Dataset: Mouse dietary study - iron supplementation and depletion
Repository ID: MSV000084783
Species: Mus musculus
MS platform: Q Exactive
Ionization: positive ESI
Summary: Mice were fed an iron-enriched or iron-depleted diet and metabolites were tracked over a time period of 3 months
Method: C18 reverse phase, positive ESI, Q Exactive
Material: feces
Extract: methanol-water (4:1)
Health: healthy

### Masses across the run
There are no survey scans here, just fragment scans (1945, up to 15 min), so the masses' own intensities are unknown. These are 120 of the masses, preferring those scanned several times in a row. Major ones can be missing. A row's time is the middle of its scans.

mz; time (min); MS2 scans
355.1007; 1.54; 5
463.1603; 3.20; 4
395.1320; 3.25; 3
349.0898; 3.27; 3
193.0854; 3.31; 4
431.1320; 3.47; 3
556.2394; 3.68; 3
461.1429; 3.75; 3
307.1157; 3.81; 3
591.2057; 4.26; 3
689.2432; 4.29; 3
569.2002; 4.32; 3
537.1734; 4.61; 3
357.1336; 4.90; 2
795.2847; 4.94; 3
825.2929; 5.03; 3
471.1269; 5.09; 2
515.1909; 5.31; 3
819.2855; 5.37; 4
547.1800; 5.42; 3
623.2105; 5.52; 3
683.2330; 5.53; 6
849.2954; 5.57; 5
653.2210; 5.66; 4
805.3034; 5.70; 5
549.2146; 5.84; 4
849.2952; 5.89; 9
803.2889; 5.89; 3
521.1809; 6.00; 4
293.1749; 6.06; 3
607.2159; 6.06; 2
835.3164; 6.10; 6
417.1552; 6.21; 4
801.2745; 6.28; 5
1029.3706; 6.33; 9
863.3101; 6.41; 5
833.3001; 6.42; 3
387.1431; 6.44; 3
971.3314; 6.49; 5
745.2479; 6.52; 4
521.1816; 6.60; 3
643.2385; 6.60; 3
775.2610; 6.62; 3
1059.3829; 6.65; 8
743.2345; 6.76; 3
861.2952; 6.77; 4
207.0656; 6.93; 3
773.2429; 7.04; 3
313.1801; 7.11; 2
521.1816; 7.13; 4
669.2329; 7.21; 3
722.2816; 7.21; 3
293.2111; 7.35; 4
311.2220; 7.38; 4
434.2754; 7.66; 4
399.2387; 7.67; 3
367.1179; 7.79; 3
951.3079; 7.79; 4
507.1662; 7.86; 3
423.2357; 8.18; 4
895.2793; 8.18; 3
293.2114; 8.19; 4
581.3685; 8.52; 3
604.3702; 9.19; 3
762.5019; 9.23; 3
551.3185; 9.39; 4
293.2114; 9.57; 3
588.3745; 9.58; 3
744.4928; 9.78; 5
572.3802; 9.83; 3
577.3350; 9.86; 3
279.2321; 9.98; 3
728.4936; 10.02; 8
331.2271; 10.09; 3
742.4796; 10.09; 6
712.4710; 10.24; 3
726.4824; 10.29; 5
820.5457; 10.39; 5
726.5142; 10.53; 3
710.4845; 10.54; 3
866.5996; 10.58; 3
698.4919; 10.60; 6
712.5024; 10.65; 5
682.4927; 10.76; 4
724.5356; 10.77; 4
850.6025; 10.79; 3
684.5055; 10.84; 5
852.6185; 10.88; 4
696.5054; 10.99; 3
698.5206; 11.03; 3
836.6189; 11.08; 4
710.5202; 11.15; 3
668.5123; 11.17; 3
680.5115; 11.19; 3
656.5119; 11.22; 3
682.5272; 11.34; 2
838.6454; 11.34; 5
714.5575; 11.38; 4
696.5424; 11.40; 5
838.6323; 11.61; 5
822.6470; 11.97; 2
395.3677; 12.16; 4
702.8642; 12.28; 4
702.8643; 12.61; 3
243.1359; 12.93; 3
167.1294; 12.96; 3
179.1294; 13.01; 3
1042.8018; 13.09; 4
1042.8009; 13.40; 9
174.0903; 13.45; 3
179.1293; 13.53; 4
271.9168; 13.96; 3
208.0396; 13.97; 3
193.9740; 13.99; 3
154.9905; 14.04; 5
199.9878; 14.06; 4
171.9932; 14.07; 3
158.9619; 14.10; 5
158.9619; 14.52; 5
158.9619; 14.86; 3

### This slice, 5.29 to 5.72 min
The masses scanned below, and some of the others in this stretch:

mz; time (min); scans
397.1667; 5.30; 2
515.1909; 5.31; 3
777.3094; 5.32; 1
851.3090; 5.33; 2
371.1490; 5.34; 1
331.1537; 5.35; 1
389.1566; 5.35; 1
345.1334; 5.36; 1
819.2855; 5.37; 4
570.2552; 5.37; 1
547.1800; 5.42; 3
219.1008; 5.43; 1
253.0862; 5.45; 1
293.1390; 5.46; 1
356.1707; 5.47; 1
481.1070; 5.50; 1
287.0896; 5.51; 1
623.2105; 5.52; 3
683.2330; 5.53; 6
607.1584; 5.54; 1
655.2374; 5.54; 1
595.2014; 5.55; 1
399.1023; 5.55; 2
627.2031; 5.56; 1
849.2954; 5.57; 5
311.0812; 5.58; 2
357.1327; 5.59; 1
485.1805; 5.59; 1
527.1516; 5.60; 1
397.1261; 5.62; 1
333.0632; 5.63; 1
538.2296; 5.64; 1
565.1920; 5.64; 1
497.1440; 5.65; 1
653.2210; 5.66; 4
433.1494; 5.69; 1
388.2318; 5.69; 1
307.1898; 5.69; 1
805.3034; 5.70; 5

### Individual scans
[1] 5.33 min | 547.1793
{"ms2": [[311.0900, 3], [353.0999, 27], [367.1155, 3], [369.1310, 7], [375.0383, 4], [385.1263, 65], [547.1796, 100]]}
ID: Likely formula C25H32O12 ([M+Na]+, ion C25H32NaO12+). Estimated probability 0.97. Class: Prenol lipids.
Fragment ions: 547.1796 C25H32NaO12+ (precursor) | 385.1263 C19H22NaO7+ | 369.1310 C19H22NaO6+ | 367.1155 C19H20NaO6+ | 353.0999 C18H18NaO6+ | 311.0900 C16H16NaO5+
Candidates for C25H32O12 [M+Na]+, with the chance of each: Ligstroside, CC=C1C(OC2OC(CO)C(O)C(O)C2O)OC=C(C(=O)OC)C1CC(=O)OCCc1ccc(O)cc1: 0.50 | CC=C1C(OC2OC(CO)C(O)C(O)C2O)OC=C(C(=O)OC)C1CC(=O)Oc1ccccc1CCO: 0.04 | none of these: 0.46

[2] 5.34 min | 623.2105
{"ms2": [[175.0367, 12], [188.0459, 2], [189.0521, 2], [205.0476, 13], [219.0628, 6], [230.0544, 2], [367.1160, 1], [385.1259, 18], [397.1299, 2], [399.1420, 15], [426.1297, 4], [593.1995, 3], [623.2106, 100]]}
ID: Tentative composition C31H36NaO12+. Estimated probability 0.51.
Fragment ions: 623.2106 C31H36NaO12+ (precursor) | 593.1995 C30H34NaO11+ (CH2O lost) | 426.1297 C21H23NaO8+• | 399.1420 C20H24NaO7+ | 397.1299 C22H21O7+ | 385.1259 C19H22NaO7+ | 367.1160 C19H20NaO6+ | 219.0628 C10H12NaO4+ | 205.0476 C9H10NaO4+ | 189.0521 C9H10NaO3+ | 188.0459 C9H9NaO3+• | 175.0367 C8H8NaO3+

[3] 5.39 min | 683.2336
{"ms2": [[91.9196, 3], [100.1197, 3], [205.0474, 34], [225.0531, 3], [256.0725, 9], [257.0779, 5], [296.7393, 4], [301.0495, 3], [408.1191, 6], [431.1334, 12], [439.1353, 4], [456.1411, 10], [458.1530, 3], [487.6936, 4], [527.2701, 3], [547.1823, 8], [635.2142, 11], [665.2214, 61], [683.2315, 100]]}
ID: Tentative composition C33H40NaO14+. A better scan would help confirm this. Estimated probability 0.69.
Fragment ions: 683.2315 C33H40NaO14+ (precursor) | 665.2214 C33H38NaO13+ (H2O lost) | 635.2142 C32H36NaO12+ (CH4O2 lost) | 456.1411 C22H25NaO9+• | 431.1334 C20H24NaO9+ | 225.0531 C12H10NaO3+ | 205.0474 C9H10NaO4+

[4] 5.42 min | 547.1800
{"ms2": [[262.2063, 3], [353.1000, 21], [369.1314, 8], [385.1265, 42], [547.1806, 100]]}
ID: Likely formula C25H32O12 ([M+Na]+, ion C25H32NaO12+). Estimated probability 0.97. Class: Prenol lipids.
Fragment ions: 547.1806 C25H32NaO12+ (precursor) | 385.1265 C19H22NaO7+ | 369.1314 C19H22NaO6+ | 353.1000 C18H18NaO6+
Candidates for C25H32O12 [M+Na]+, with the chance of each: Ligstroside, CC=C1C(OC2OC(CO)C(O)C(O)C2O)OC=C(C(=O)OC)C1CC(=O)OCCc1ccc(O)cc1: 0.50 | CC=C1C(OC2OC(CO)C(O)C(O)C2O)OC=C(C(=O)OC)C1CC(=O)Oc1ccccc1CCO: 0.04 | none of these: 0.46

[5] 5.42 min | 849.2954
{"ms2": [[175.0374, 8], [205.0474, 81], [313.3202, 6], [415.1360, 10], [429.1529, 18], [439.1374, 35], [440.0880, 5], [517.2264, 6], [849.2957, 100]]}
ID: Tentative composition C42H50NaO17+. A better scan would help confirm this. Estimated probability 0.68.
Fragment ions: 849.2957 C42H50NaO17+ (precursor) | 517.2264 C22H38NaO12+ | 439.1374 C22H24NaO8+ | 429.1529 C21H26NaO8+ | 205.0474 C9H10NaO4+ | 175.0374 C8H8NaO3+

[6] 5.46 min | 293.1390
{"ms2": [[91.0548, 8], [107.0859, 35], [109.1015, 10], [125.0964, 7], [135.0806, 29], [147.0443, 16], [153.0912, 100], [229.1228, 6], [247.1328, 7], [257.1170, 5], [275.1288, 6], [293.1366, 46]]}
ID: Ion formula C16H21O5+; adduct and structure open. Estimated probability 0.98.
Fragment ions: 293.1366 C16H21O5+ (precursor) | 275.1288 C16H19O4+ (H2O lost) | 247.1328 C15H19O3+ (CH2O2 lost) | 229.1228 C15H17O2+ (CH2O2 + H2O lost) | 153.0912 C9H13O2+ | 147.0443 C9H7O2+ | 135.0806 C9H11O+ | 125.0964 C8H13O+ | 109.1015 C8H13+ | 107.0859 C8H11+ | 91.0548 C7H7+

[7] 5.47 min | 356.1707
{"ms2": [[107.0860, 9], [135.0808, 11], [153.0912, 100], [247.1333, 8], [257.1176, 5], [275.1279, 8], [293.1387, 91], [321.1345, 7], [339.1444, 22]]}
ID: Likely formula C17H22O7 ([M+NH4]+, ion C17H26NO7+). Estimated probability 0.97.
Fragment ions: 339.1444 C17H23O7+ (NH3 lost) | 321.1345 C17H21O6+ (H2O + NH3 lost) | 293.1387 C16H21O5+ (CH5NO2 lost) | 275.1279 C16H19O4+ | 257.1176 C16H17O3+ | 247.1333 C15H19O3+ | 153.0912 C9H13O2+ | 135.0808 C9H11O+ | 107.0860 C8H11+

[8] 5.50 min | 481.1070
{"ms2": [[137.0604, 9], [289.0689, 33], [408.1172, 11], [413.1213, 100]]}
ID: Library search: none. Tentative formulas, best first: C18H22N2NaO12+ 0.25. Fragments with one fitting formula: 137.0604 C8H9O2+.

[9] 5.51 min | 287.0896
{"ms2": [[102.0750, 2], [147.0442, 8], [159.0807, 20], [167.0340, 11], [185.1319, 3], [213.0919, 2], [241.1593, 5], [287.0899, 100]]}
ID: Tentative composition C14H16NaO5+. Another ion of the same compound would help confirm this. Estimated probability 0.89.
Fragment ions: 287.0899 C14H16NaO5+ (precursor) | 213.0919 C14H13O2+ | 167.0340 C8H7O4+ | 159.0807 C11H11O+ | 147.0442 C9H7O2+

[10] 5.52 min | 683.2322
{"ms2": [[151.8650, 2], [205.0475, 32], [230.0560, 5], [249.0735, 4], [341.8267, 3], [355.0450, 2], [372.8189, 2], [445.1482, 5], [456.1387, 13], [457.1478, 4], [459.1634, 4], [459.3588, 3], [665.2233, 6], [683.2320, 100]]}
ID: Likely formula C33H40O14 ([M+Na]+, ion C33H40NaO14+). Estimated probability 0.89.
Fragment ions: 683.2320 C33H40NaO14+ (precursor) | 665.2233 C33H38NaO13+ (H2O lost) | 459.1634 C22H28NaO9+ | 457.1478 C22H26NaO9+ | 445.1482 C21H26NaO9+ | 355.0450 C18H11O8+ | 249.0735 C11H14NaO5+ | 230.0560 C11H11NaO4+• | 205.0475 C9H10NaO4+

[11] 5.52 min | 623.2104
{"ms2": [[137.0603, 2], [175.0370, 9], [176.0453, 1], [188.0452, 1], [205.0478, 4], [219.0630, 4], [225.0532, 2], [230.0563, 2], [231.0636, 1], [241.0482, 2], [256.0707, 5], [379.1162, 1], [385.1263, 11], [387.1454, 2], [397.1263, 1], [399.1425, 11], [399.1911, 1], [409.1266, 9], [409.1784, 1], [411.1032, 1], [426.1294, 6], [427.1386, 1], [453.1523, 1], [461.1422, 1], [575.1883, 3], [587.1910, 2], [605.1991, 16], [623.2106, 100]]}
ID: Likely formula C31H36O12 ([M+Na]+, ion C31H36NaO12+). Estimated probability 0.99.
Fragment ions: 623.2106 C31H36NaO12+ (precursor) | 461.1422 C21H26NaO10+ | 453.1523 C23H26NaO8+ | 427.1386 C21H24NaO8+ | 426.1294 C21H23NaO8+• | 409.1784 C26H26NaO3+ | 409.1266 C21H22NaO7+ | 399.1425 C20H24NaO7+ | 397.1263 C20H22NaO7+ | 387.1454 C21H23O7+ | 385.1263 C19H22NaO7+ | 379.1162 C20H20NaO6+ | 256.0707 C13H13NaO4+• | 241.0482 C12H10NaO4+ | 231.0636 C11H12NaO4+ | 230.0563 C11H11NaO4+• | 225.0532 C12H10NaO3+ | 219.0630 C10H12NaO4+ | 205.0478 C9H10NaO4+ | 175.0370 C8H8NaO3+ | 137.0603 C8H9O2+
Candidates for C31H36O12 [M+Na]+, with the chance of each: COc1cc(C(O)C(CO)Oc2c(OC)cc(C3Oc4c(OC)cc(C=CCO)cc4C3(O)CO)cc2OC)ccc1O (in silico): 0.12 | COc1cc(C(O)C(CO)Oc2ccc(C3OCC(C(=O)c4cc(OC)c(O)c(OC)c4)C3CO)cc2OC)ccc1O (in silico): 0.03 | none of these: 0.85

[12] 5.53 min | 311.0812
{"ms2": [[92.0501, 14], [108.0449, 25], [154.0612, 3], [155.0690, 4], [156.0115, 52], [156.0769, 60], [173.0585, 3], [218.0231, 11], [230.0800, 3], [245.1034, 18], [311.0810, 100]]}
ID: [M+H]+ of Sulfadimethoxine (C12H14N4O4S); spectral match. COc1cc(NS(=O)(=O)c2ccc(N)cc2)nc(OC)n1.
Fragment ions: 311.0810 C12H15N4O4S+ (precursor) | 245.1034 C12H13N4O2+ (H2O2S lost) | 218.0231 C6H8N3O4S+ from *S(=O)(=O)Nc1cc(OC)nc(OC)n1 | 156.0769 C6H10N3O2+ from *Nc1cc(OC)nc(OC)n1 | 156.0115 C6H6NO2S+ from *S(=O)(=O)c1ccc(N)cc1 | 154.0612 C6H8N3O2+ from *Nc1cc(OC)nc(OC)n1 | 108.0449 C6H6NO+ | 92.0501 C6H6N+ from *c1ccc(N)cc1

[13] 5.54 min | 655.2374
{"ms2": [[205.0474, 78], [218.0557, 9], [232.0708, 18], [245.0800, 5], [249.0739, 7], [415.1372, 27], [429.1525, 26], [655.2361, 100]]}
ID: Likely formula C32H40O13 ([M+Na]+, ion C32H40NaO13+). Estimated probability 0.98.
Fragment ions: 655.2361 C32H40NaO13+ (precursor) | 429.1525 C21H26NaO8+ | 415.1372 C20H24NaO8+ | 249.0739 C11H14NaO5+ | 245.0800 C12H14NaO4+ | 232.0708 C11H13NaO4+• | 218.0557 C10H11NaO4+• | 205.0474 C9H10NaO4+
Candidates for C32H40O13 [M+Na]+, with the chance of each: COc1cc(C(O)C(CO)Oc2c(OC)cc(C(O)C(CO)Oc3c(OC)cc(C=CCO)cc3OC)cc2OC)ccc1O (in silico): 0.08 | COc1cc(C(O)C(CO)Oc2c(OC)cc(C=CCO)cc2OC)ccc1OC(CO)C(O)c1cc(OC)c(O)c(OC)c1 (in silico): 0.03 | none of these: 0.89

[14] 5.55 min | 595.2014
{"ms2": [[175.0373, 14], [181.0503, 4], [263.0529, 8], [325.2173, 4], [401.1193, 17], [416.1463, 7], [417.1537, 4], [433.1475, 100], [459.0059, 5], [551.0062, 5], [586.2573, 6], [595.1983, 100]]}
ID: Likely formula C26H36O14 ([M+Na]+, ion C26H36NaO14+). Estimated probability 0.94.
Fragment ions: 595.1983 C26H36NaO14+ (precursor) | 433.1475 C20H26NaO9+ | 417.1537 C20H26NaO8+ | 325.2173 C22H29O2+ | 263.0529 C11H12NaO6+ | 181.0503 C9H9O4+ | 175.0373 C8H8NaO3+

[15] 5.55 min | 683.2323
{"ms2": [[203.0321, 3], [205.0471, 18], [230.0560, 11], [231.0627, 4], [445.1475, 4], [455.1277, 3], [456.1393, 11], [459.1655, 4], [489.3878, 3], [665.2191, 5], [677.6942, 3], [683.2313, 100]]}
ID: Likely formula C33H40O14 ([M+Na]+, ion C33H40NaO14+). Estimated probability 0.90.
Fragment ions: 683.2313 C33H40NaO14+ (precursor) | 456.1393 C22H25NaO9+• | 445.1475 C21H26NaO9+ | 231.0627 C11H12NaO4+ | 230.0560 C11H11NaO4+• | 205.0471 C9H10NaO4+ | 203.0321 C9H8NaO4+

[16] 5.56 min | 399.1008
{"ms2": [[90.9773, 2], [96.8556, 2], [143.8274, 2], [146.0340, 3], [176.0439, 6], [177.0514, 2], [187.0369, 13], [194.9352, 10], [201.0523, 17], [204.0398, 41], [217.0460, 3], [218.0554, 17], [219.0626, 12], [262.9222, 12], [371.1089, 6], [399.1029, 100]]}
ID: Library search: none. Tentative formulas, best first: C14H20N2NaO10+ 0.11.

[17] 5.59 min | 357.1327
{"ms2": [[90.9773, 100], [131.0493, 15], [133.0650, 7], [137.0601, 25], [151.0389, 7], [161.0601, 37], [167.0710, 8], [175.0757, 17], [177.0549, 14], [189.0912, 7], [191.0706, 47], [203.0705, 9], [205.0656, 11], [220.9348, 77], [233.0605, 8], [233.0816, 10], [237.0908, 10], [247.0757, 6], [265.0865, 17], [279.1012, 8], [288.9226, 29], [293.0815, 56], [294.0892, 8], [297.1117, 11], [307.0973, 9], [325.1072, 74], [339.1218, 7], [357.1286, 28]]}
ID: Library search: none. No confident formula. Neutral losses: CH4O to 325.1072, C2H4O2 to 297.1117. Fragments with one fitting formula: 167.0710 C9H11O3+.

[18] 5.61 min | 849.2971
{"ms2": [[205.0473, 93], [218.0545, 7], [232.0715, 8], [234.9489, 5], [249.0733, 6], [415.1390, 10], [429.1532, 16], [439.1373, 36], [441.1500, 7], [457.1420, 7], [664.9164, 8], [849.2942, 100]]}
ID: Likely formula C42H50O17 ([M+Na]+, ion C42H50NaO17+). Estimated probability 0.70.
Fragment ions: 849.2942 C42H50NaO17+ (precursor) | 441.1500 C31H21O3+ | 439.1373 C22H24NaO8+ | 429.1532 C21H26NaO8+ | 249.0733 C11H14NaO5+ | 205.0473 C9H10NaO4+

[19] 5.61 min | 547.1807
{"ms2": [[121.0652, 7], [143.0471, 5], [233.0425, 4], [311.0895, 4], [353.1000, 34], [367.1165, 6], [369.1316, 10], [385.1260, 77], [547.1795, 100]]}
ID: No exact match. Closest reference: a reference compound, COC(=O)C1=COC(OC2OC(CO)C(O)C(O)C2O)C(=CCOC(=O)C=Cc2ccccc2)C1CC(=O)OCCc1ccc(O)cc1 ([M+Na]+ 693.2154), shifted by -146.0368 (-C9H6O2). 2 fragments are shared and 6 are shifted. Likely C25H32O12, observed as [M+Na]+. The formula is firmer than the structure.
Fragment ions: 547.1795 C25H32NaO12+ (precursor) | 385.1260 C19H22NaO7+ | 353.1000 C18H18NaO6+ | 233.0425 C10H10NaO5+ | 143.0471 C8H8NaO+ | 121.0652 C8H9O+

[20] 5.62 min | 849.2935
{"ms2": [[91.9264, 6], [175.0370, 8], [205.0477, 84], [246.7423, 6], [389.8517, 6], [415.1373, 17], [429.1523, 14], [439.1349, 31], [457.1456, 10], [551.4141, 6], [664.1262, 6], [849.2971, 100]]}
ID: Tentative composition C42H50NaO17+. A better scan would help confirm this. Estimated probability 0.70.
Fragment ions: 849.2971 C42H50NaO17+ (precursor) | 457.1456 C31H21O4+ | 439.1349 C31H19O3+ | 429.1523 C21H26NaO8+ | 415.1373 C20H24NaO8+ | 205.0477 C9H10NaO4+ | 175.0370 C8H8NaO3+

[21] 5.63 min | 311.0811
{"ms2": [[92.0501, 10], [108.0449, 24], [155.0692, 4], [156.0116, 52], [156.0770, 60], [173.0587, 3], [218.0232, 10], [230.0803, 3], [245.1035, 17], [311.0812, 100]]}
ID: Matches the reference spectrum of Sulfadimethoxine. Formula C12H14N4O4S, ion [M+H]+, structure COc1cc(NS(=O)(=O)c2ccc(N)cc2)nc(OC)n1.
Fragment ions: 311.0812 C12H15N4O4S+ (precursor) | 245.1035 C12H13N4O2+ (H2O2S lost) | 218.0232 C6H8N3O4S+ from *S(=O)(=O)Nc1cc(OC)nc(OC)n1 | 156.0770 C6H10N3O2+ from *Nc1cc(OC)nc(OC)n1 | 156.0116 C6H6NO2S+ from *S(=O)(=O)c1ccc(N)cc1 | 108.0449 C6H6NO+ | 92.0501 C6H6N+ from *c1ccc(N)cc1

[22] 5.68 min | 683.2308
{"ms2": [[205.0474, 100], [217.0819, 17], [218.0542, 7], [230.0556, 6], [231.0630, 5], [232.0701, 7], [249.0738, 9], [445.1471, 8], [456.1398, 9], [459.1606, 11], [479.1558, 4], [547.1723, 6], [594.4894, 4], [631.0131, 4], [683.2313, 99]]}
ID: Likely formula C33H40O14 ([M+Na]+, ion C33H40NaO14+). A better scan would help confirm this. Estimated probability 0.85.
Fragment ions: 683.2313 C33H40NaO14+ (precursor) | 479.1558 C23H27O11+ | 445.1471 C21H26NaO9+ | 249.0738 C11H14NaO5+ | 231.0630 C11H12NaO4+ | 205.0474 C9H10NaO4+

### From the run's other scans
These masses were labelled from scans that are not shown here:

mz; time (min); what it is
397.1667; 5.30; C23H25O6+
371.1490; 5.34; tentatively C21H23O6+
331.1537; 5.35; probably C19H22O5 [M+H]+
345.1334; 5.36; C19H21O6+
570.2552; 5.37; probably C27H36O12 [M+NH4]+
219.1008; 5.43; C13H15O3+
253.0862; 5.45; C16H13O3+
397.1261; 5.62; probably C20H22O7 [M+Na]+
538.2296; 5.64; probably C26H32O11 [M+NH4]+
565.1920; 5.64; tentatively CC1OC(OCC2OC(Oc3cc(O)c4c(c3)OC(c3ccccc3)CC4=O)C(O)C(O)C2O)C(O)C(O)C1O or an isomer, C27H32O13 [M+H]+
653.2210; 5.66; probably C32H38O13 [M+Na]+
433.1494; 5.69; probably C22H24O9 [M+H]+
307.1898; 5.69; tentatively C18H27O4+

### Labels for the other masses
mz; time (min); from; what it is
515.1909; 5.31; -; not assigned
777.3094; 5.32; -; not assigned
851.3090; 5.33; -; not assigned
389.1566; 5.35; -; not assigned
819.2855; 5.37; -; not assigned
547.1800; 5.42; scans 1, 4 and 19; probably C25H32O12 [M+Na]+
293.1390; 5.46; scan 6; C16H21O5+
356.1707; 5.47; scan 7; probably C17H22O7 [M+NH4]+
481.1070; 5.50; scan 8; not assigned
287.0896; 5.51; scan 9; tentatively C14H16NaO5+
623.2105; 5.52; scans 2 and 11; probably C31H36O12 [M+Na]+
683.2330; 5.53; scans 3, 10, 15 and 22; probably C33H40O14 [M+Na]+
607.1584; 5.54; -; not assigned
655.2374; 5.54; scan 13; probably C32H40O13 [M+Na]+
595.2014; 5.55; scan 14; probably C26H36O14 [M+Na]+
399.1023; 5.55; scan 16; not assigned
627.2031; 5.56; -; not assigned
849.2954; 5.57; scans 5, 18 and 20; probably C42H50O17 [M+Na]+
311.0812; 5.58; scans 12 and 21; putatively Sulfadimethoxine, C12H14N4O4S [M+H]+, often an added standard
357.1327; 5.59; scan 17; not assigned
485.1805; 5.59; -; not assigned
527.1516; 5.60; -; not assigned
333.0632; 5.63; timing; probably [M+Na]+ of the molecule that gives 311.0812 (putatively Sulfadimethoxine), often an added standard
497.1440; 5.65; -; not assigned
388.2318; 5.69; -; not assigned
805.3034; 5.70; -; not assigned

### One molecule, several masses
- At 5.58 min, 2 masses probably come from one molecule, putatively Sulfadimethoxine (C12H14N4O4S), often an added standard: 311.0812 [M+H]+ and 333.0632 [M+Na]+.